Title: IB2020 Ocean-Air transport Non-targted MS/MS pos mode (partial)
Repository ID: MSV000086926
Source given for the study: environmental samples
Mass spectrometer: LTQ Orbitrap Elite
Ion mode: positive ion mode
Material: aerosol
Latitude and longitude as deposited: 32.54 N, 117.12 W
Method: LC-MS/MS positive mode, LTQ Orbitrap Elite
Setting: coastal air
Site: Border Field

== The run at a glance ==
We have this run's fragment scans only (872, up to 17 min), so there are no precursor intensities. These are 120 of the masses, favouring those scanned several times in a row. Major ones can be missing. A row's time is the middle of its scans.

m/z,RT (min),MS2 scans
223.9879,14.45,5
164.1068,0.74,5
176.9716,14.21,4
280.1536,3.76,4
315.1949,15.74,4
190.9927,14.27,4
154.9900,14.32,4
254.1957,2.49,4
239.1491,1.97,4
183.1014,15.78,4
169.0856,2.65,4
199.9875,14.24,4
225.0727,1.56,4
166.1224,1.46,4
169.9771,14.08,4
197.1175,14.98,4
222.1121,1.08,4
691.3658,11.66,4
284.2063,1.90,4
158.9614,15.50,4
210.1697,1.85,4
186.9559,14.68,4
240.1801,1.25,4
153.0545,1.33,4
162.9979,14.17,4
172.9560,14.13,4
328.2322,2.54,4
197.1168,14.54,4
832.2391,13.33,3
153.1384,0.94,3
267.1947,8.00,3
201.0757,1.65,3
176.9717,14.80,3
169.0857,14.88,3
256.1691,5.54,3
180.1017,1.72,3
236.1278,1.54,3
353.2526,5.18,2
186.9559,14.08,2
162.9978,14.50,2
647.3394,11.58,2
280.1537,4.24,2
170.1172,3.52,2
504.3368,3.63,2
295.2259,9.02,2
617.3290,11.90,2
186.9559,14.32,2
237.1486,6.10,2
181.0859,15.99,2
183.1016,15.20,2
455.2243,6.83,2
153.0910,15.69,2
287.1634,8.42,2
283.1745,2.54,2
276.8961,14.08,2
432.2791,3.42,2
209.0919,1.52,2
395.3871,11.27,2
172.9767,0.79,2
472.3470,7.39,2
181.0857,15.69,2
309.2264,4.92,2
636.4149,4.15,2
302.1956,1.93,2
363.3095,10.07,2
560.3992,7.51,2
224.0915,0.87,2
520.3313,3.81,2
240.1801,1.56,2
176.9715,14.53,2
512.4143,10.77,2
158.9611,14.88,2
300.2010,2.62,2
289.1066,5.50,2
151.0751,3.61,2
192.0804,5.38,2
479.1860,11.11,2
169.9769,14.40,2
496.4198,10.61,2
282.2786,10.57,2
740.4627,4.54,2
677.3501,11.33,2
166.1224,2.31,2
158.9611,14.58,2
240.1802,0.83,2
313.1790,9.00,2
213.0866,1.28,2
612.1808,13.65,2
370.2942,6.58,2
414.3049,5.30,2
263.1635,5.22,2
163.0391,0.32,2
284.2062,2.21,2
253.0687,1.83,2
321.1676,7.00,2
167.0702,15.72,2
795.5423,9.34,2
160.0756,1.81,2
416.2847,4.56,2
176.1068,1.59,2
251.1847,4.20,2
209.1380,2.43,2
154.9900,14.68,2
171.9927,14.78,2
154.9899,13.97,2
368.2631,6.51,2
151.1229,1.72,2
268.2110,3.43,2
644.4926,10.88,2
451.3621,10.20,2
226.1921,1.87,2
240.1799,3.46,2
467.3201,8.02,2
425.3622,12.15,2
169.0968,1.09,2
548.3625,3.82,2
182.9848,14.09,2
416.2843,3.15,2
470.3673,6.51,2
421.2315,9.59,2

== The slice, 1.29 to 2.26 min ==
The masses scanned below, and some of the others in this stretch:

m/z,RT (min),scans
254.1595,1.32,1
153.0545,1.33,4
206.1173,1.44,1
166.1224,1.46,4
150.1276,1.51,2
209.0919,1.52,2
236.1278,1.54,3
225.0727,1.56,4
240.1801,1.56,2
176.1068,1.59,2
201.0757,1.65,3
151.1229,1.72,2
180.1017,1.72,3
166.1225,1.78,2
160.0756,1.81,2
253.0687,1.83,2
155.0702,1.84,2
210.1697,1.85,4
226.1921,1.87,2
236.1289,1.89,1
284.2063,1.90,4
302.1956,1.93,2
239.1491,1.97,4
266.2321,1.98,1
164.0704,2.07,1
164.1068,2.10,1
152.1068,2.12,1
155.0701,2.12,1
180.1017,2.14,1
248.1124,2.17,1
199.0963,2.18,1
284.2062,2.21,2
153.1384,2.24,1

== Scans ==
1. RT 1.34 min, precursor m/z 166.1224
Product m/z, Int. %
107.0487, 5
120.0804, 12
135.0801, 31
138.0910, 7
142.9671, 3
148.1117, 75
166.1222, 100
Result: The ion is C10H16NO+.
Annotated peaks: 107.0487 = C7H7O+; 120.0804 = C8H10N+; 135.0801 = C9H11O+; 138.0910 = C8H12NO+; 148.1117 = C10H14N+; 166.1222 = C10H16NO+ (precursor)

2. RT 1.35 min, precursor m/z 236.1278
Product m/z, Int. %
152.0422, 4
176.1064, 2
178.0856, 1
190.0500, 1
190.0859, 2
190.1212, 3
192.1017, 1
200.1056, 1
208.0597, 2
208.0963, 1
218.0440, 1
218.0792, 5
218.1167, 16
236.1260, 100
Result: The ion is C13H18NO3+.
Annotated peaks: 176.1064 = C11H14NO+; 178.0856 = C10H12NO2+; 190.0859 = C11H12NO2+; 190.1212 = C12H16NO+; 192.1017 = C11H14NO2+; 200.1056 = C13H14NO+; 208.0963 = C11H14NO3+; 218.1167 = C13H16NO2+; 236.1260 = C13H18NO3+ (precursor)

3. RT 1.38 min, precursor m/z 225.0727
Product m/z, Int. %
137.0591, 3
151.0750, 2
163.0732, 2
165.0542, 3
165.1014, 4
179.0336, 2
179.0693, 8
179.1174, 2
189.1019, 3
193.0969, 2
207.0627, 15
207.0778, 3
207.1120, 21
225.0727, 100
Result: C9H14NaO5+; most likely C9H14O5 as [M+Na]+. No structure assigned.

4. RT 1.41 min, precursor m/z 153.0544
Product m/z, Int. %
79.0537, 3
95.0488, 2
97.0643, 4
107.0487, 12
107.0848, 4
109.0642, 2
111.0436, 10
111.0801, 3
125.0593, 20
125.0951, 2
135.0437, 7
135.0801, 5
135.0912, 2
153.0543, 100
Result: The ion is C8H9O3+.
Annotated peaks: 79.0537 = C6H7+; 95.0488 = C6H7O+; 97.0643 = C6H9O+; 107.0487 = C7H7O+; 109.0642 = C7H9O+; 111.0436 = C6H7O2+; 125.0593 = C7H9O2+; 135.0437 = C8H7O2+; 153.0543 = C8H9O3+ (precursor)

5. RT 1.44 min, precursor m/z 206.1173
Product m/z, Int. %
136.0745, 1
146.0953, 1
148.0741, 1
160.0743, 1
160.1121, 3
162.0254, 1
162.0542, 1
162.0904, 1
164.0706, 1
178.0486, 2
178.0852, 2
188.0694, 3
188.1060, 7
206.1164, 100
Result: The ion is C12H16NO2+.
Annotated peaks: 136.0745 = C8H10NO+; 146.0953 = C10H12N+; 160.0743 = C10H10NO+; 160.1121 = C11H14N+; 162.0542 = C9H8NO2+; 162.0904 = C10H12NO+; 164.0706 = C9H10NO2+; 178.0852 = C10H12NO2+; 188.1060 = C12H14NO+; 206.1164 = C12H16NO2+ (precursor)

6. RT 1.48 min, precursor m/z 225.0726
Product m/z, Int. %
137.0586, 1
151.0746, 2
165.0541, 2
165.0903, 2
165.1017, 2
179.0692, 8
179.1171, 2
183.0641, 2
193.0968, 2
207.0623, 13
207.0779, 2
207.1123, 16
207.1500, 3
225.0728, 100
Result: C9H14NaO5+; most likely C9H14O5 as [M+Na]+. No structure assigned.

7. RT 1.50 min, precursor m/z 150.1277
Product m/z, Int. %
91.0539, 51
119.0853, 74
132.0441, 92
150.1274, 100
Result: The ion is C10H16N+. Likely class: Benzene and substituted derivatives.
Annotated peaks: 91.0539 = C7H7+; 119.0853 = C9H11+; 150.1274 = C10H16N+ (precursor)

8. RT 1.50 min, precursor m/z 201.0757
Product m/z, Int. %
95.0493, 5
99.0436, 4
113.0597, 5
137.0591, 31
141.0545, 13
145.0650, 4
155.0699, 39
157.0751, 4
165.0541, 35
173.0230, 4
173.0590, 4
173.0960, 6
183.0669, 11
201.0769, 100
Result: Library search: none. Ranked ion formulas (unconfirmed): C9H13O5+, score 0.88. The first would be C9H12O5 as [M+H]+. Under C9H13O5+: peaks explained: 165.0541 C9H9O3+, 155.0699 C8H11O3+, 141.0545 C7H9O3+, 137.0591 C8H9O2+, 113.0597 C6H9O2+, 99.0436 C5H7O2+, 95.0493 C6H7O+. Precursor loses 2 H2O to 165.0541, CH2O2 to 155.0699, C2H4O2 to 141.0545, CH2O2 + H2O to 137.0591.

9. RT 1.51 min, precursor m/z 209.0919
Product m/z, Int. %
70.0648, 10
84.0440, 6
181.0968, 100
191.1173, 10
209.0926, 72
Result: Ion formula probably C10H13N2O3+.
Annotated peaks: 70.0648 = C4H8N+; 84.0440 = C4H6NO+; 181.0968 = C9H13N2O2+; 209.0926 = C10H13N2O3+ (precursor)
Possible structures (probability): Cyclo(Pro-Glu), O=C(O)CCC1NC(=O)C2CCCN2C1=O as [M+H-H2O]+ (0.49); 1,7-diazatricyclo[7.3.0.03,7]dodecane-2,6,8-trione, O=C1C2CCC(=O)N2C(=O)C2CCCN12 as [M+H]+ (0.14); not listed (0.37)

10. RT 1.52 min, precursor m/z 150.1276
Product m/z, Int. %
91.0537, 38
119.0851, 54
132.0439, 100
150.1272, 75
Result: The ion is C10H16N+.

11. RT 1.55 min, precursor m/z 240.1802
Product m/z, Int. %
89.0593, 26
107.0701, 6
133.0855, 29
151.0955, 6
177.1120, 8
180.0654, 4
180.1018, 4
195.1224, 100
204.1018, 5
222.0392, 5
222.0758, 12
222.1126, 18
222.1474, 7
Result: [M+NH4]+ of C10H22O5; best candidate, uncertain: 3,6,9,12-Tetraoxatetradecan-1-ol, CCOCCOCCOCCOCCO.
Annotated peaks: 89.0593 = C4H9O2+; 107.0701 = C4H11O3+; 151.0955 = C6H15O4+; 177.1120 = C8H17O4+; 195.1224 = C8H19O5+
Possible structures for C10H22O5 [M+NH4]+ (probability): 3,6,9,12-Tetraoxatetradecan-1-ol, CCOCCOCCOCCOCCO (0.60); not listed (0.40)

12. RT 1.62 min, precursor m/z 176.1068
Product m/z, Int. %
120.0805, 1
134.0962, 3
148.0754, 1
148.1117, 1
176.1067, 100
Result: The ion is C11H14NO+.
Annotated peaks: 120.0805 = C8H10N+; 134.0962 = C9H12N+; 148.0754 = C9H10NO+; 148.1117 = C10H14N+; 176.1067 = C11H14NO+ (precursor)

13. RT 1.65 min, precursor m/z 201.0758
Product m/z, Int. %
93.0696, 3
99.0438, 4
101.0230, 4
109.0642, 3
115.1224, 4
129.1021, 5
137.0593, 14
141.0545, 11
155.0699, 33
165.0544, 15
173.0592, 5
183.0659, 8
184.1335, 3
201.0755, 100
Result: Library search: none. Ranked ion formulas (unconfirmed): C9H13O5+, score 0.87. The first would be C9H12O5 as [M+H]+. Under C9H13O5+: assigned ions: 165.0544 C9H9O3+, 155.0699 C8H11O3+, 141.0545 C7H9O3+, 137.0593 C8H9O2+, 109.0642 C7H9O+, 101.0230 C4H5O3+, 99.0438 C5H7O2+, 93.0696 C7H9+. Precursor loses 2 H2O to 165.0544, CH2O2 to 155.0699, C2H4O2 to 141.0545, CH2O2 + H2O to 137.0593.

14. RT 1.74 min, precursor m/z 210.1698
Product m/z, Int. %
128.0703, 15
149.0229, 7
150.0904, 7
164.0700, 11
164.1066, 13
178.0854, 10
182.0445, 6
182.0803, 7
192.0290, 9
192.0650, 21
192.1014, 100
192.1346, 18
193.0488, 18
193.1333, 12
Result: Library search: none. No confident formula.

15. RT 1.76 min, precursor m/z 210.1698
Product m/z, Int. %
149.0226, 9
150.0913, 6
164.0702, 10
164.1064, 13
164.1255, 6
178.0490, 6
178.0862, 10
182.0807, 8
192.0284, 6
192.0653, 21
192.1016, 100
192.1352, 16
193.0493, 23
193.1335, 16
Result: Ion formula probably C9H24NO4+. This ion alone may not settle the call.

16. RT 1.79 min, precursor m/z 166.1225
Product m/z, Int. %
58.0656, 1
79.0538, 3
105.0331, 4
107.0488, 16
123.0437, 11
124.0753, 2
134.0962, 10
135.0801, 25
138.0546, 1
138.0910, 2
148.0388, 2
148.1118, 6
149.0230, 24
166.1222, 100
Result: The ion is C10H16NO+.
Annotated peaks: 58.0656 = C3H8N+; 79.0538 = C6H7+; 107.0488 = C7H7O+; 124.0753 = C7H10NO+; 134.0962 = C9H12N+; 135.0801 = C9H11O+; 138.0910 = C8H12NO+; 148.1118 = C10H14N+; 166.1222 = C10H16NO+ (precursor)

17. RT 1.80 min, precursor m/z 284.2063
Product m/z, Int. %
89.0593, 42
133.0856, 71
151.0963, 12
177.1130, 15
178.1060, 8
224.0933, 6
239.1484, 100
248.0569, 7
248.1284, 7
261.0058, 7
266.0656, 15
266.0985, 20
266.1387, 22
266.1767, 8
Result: C12H30NO6+; most likely C12H26O6 as [M+NH4]+. No structure assigned. Likely class: Organooxygen compounds.
Annotated peaks: 89.0593 = C4H9O2+; 133.0856 = C6H13O3+; 151.0963 = C6H15O4+; 239.1484 = C10H23O6+
Possible structures for C12H26O6 [M+NH4]+ (probability): 3,6,9,12,15-Pentaoxaheptadecan-1-ol, CCOCCOCCOCCOCCOCCO (0.41); not listed (0.59)

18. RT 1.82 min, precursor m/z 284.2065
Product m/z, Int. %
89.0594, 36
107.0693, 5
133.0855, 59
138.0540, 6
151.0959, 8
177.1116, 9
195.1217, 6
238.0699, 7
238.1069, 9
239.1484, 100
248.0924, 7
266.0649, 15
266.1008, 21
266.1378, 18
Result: C12H30NO6+; most likely C12H26O6 as [M+NH4]+. No structure assigned. Likely class: Organooxygen compounds.
Annotated peaks: 89.0594 = C4H9O2+; 107.0693 = C4H11O3+; 133.0855 = C6H13O3+; 151.0959 = C6H15O4+; 195.1217 = C8H19O5+; 239.1484 = C10H23O6+
Possible structures for C12H26O6 [M+NH4]+ (probability): 3,6,9,12,15-Pentaoxaheptadecan-1-ol, CCOCCOCCOCCOCCOCCO (0.41); not listed (0.59)

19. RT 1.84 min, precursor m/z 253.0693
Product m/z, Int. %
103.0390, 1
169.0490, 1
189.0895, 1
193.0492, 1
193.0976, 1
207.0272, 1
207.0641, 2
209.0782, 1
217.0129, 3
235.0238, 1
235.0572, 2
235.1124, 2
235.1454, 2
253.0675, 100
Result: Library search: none. No confident formula. Precursor loses CH2O2 to 207.0641, C2H6O to 207.0272, C2H4O2 to 193.0492. By mass alone: 169.0490 C8H9O4+, 103.0390 C4H7O3+.

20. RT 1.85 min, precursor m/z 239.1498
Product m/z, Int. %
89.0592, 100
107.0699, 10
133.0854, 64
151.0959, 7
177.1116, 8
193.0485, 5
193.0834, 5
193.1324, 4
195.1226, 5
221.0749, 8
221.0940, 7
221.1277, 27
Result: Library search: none. No confident formula. By mass alone: 151.0959 C6H15O4+, 133.0854 C6H13O3+, 107.0699 C4H11O3+, 89.0592 C4H9O2+. Commonly read as 133.0854 (polyethylene glycol unit), 89.0592 (polyethylene glycol unit), though other structures fit.

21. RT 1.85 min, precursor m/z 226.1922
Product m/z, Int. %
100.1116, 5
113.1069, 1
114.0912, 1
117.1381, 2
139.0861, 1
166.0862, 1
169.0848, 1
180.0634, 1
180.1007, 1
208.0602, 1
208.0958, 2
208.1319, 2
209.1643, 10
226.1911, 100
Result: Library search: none. No confident formula. By mass alone: 139.0861 C7H11N2O+, 117.1381 C6H17N2+, 114.0912 C6H12NO+, 113.1069 C6H13N2+, 100.1116 C6H14N+.

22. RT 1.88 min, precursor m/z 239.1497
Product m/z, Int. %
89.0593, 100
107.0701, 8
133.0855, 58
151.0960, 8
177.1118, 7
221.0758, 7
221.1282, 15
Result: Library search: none. No confident formula. By mass alone: 151.0960 C6H15O4+, 133.0855 C6H13O3+, 107.0701 C4H11O3+, 89.0593 C4H9O2+. Commonly read as 133.0855 (polyethylene glycol unit), 89.0593 (polyethylene glycol unit), though other structures fit.

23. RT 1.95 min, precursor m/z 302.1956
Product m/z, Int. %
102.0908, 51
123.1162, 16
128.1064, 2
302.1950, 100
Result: C15H28NO5+; most likely C15H27NO5 as [M+H]+. No structure assigned.
Annotated peaks: 102.0908 = C5H12NO+; 123.1162 = C9H15+; 128.1064 = C7H14NO+; 302.1950 = C15H28NO5+ (precursor)
Possible structures for C15H27NO5 [M+H]+ (probability): CC1(C)CC(OC(=O)CCC(=O)O)CC(C)(C)N1CCO (0.62); CC1(C)CC(O)CC(C)(C)N1CCOC(=O)CCC(=O)O (0.05); CCON1C(C)(C)CC(OC(=O)CCC(=O)O)CC1(C)C (0.04); CC(O)N1C(C)(C)CC(OC(=O)CCC(=O)O)CC1(C)C (0.03); not listed (0.26)

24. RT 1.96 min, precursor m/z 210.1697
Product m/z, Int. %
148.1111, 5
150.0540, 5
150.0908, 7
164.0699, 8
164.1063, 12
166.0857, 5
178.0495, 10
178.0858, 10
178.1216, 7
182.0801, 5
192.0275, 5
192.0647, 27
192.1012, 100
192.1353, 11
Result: Ion formula probably C9H24NO4+. This ion alone may not settle the call.

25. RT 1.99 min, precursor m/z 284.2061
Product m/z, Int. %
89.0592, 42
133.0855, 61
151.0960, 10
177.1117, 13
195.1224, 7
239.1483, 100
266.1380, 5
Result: [M+NH4]+ of C12H26O6; best candidate, uncertain: 3,6,9,12,15-Pentaoxaheptadecan-1-ol, CCOCCOCCOCCOCCOCCO. Likely class: Organooxygen compounds.
Annotated peaks: 89.0592 = C4H9O2+; 133.0855 = C6H13O3+; 151.0960 = C6H15O4+; 195.1224 = C8H19O5+; 239.1483 = C10H23O6+
Possible structures for C12H26O6 [M+NH4]+ (probability): 3,6,9,12,15-Pentaoxaheptadecan-1-ol, CCOCCOCCOCCOCCOCCO (0.54); not listed (0.46)

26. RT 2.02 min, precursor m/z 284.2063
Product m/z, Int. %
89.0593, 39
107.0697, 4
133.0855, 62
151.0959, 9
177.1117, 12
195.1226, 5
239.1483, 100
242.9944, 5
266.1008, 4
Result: [M+NH4]+ of C12H26O6; best candidate, uncertain: 3,6,9,12,15-Pentaoxaheptadecan-1-ol, CCOCCOCCOCCOCCOCCO.
Annotated peaks: 89.0593 = C4H9O2+; 107.0697 = C4H11O3+; 133.0855 = C6H13O3+; 151.0959 = C6H15O4+; 195.1226 = C8H19O5+; 239.1483 = C10H23O6+
Possible structures for C12H26O6 [M+NH4]+ (probability): 3,6,9,12,15-Pentaoxaheptadecan-1-ol, CCOCCOCCOCCOCCOCCO (0.53); not listed (0.47)

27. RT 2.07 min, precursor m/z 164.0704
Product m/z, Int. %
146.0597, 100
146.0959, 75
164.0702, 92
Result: The ion is C9H10NO2+.
Annotated peaks: 146.0597 = C9H8NO+; 164.0702 = C9H10NO2+ (precursor)
Possible structures for C9H9NO2 [M+H]+ (probability): 3-hydroxy-3-methyloxindole, CC1(O)C(=O)Nc2ccccc21 (0.22); not listed (0.78)

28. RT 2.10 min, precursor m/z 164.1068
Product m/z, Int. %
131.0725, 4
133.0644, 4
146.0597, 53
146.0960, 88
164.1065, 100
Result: C10H14NO+; most likely C10H13NO as [M+H]+. No structure assigned.
Annotated peaks: 133.0644 = C9H9O+; 146.0960 = C10H12N+; 164.1065 = C10H14NO+ (precursor)
Possible structures for C10H13NO [M+H]+ (probability): Methcathinone, CNC(C)C(=O)c1ccccc1 (0.34); not listed (0.66)

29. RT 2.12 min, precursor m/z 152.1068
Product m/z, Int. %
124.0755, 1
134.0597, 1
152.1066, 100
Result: The ion is C9H14NO+.
Annotated peaks: 124.0755 = C7H10NO+; 152.1066 = C9H14NO+ (precursor)

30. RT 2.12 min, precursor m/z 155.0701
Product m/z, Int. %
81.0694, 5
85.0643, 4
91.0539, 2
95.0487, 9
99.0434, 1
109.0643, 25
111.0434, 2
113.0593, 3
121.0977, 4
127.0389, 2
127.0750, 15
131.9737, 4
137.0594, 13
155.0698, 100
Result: The ion is C8H11O3+.
Annotated peaks: 81.0694 = C6H9+; 85.0643 = C5H9O+; 91.0539 = C7H7+; 95.0487 = C6H7O+; 99.0434 = C5H7O2+; 109.0643 = C7H9O+; 111.0434 = C6H7O2+; 113.0593 = C6H9O2+; 127.0389 = C6H7O3+; 127.0750 = C7H11O2+; 137.0594 = C8H9O2+; 155.0698 = C8H11O3+ (precursor)

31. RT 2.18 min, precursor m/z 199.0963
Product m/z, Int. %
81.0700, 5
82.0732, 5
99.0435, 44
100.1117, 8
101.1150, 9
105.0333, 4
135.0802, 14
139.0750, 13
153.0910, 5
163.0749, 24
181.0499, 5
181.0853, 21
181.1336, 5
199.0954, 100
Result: C10H15O4+; most likely C10H14O4 as [M+H]+. No structure assigned.
Annotated peaks: 81.0700 = C6H9+; 99.0435 = C5H7O2+; 105.0333 = C7H5O+; 135.0802 = C9H11O+; 139.0750 = C8H11O2+; 153.0910 = C9H13O2+; 163.0749 = C10H11O2+; 181.0853 = C10H13O3+; 199.0954 = C10H15O4+ (precursor)
Possible structures for C10H14O4 [M+H]+ (probability): 1-(2-methyl-5-oxooxolan-2-yl)pentane-1,4-dione, CC(=O)CCC(=O)C1(C)CCC(=O)O1 (0.20); not listed (0.80)

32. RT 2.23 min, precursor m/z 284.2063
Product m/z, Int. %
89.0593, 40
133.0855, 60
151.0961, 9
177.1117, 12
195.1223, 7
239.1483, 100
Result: [M+NH4]+ of C12H26O6; best candidate, uncertain: 3,6,9,12,15-Pentaoxaheptadecan-1-ol, CCOCCOCCOCCOCCOCCO. Likely class: Organooxygen compounds.
Annotated peaks: 89.0593 = C4H9O2+; 133.0855 = C6H13O3+; 151.0961 = C6H15O4+; 195.1223 = C8H19O5+; 239.1483 = C10H23O6+
Possible structures for C12H26O6 [M+NH4]+ (probability): 3,6,9,12,15-Pentaoxaheptadecan-1-ol, CCOCCOCCOCCOCCOCCO (0.55); not listed (0.45)

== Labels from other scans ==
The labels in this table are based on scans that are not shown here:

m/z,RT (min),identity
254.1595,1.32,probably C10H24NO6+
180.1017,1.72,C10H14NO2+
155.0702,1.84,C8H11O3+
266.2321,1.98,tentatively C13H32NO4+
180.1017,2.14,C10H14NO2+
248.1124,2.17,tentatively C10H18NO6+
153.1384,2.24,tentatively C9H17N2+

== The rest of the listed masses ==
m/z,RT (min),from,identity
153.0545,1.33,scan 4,C8H9O3+
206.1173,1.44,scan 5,C12H16NO2+
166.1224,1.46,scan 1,C10H16NO+
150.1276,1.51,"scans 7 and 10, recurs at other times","C10H16N+ (perhaps background, or a peak's tail)"
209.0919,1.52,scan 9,tentatively C10H13N2O3+
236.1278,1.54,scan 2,C13H18NO3+
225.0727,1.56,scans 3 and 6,probably C9H14O5 [M+Na]+
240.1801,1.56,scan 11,"tentatively 3,6,9,12-Tetraoxatetradecan-1-ol, C10H22O5 [M+NH4]+, usually a lab contaminant"
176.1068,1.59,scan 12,C11H14NO+
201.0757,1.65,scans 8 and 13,no label
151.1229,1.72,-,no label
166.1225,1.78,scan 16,C10H16NO+
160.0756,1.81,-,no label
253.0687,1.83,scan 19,no label
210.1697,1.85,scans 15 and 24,tentatively C9H24NO4+
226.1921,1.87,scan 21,no label
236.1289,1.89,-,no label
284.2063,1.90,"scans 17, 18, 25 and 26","tentatively 3,6,9,12,15-Pentaoxaheptadecan-1-ol, C12H26O6 [M+NH4]+, usually a lab contaminant"
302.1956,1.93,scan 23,probably C15H27NO5 [M+H]+
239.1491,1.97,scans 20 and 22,no label
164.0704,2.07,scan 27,C9H10NO2+
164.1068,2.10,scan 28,probably C10H13NO [M+H]+
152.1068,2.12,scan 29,C9H14NO+
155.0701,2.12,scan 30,C8H11O3+
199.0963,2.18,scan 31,probably C10H14O4 [M+H]+
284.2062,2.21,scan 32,"tentatively 3,6,9,12,15-Pentaoxaheptadecan-1-ol, C12H26O6 [M+NH4]+, usually a lab contaminant"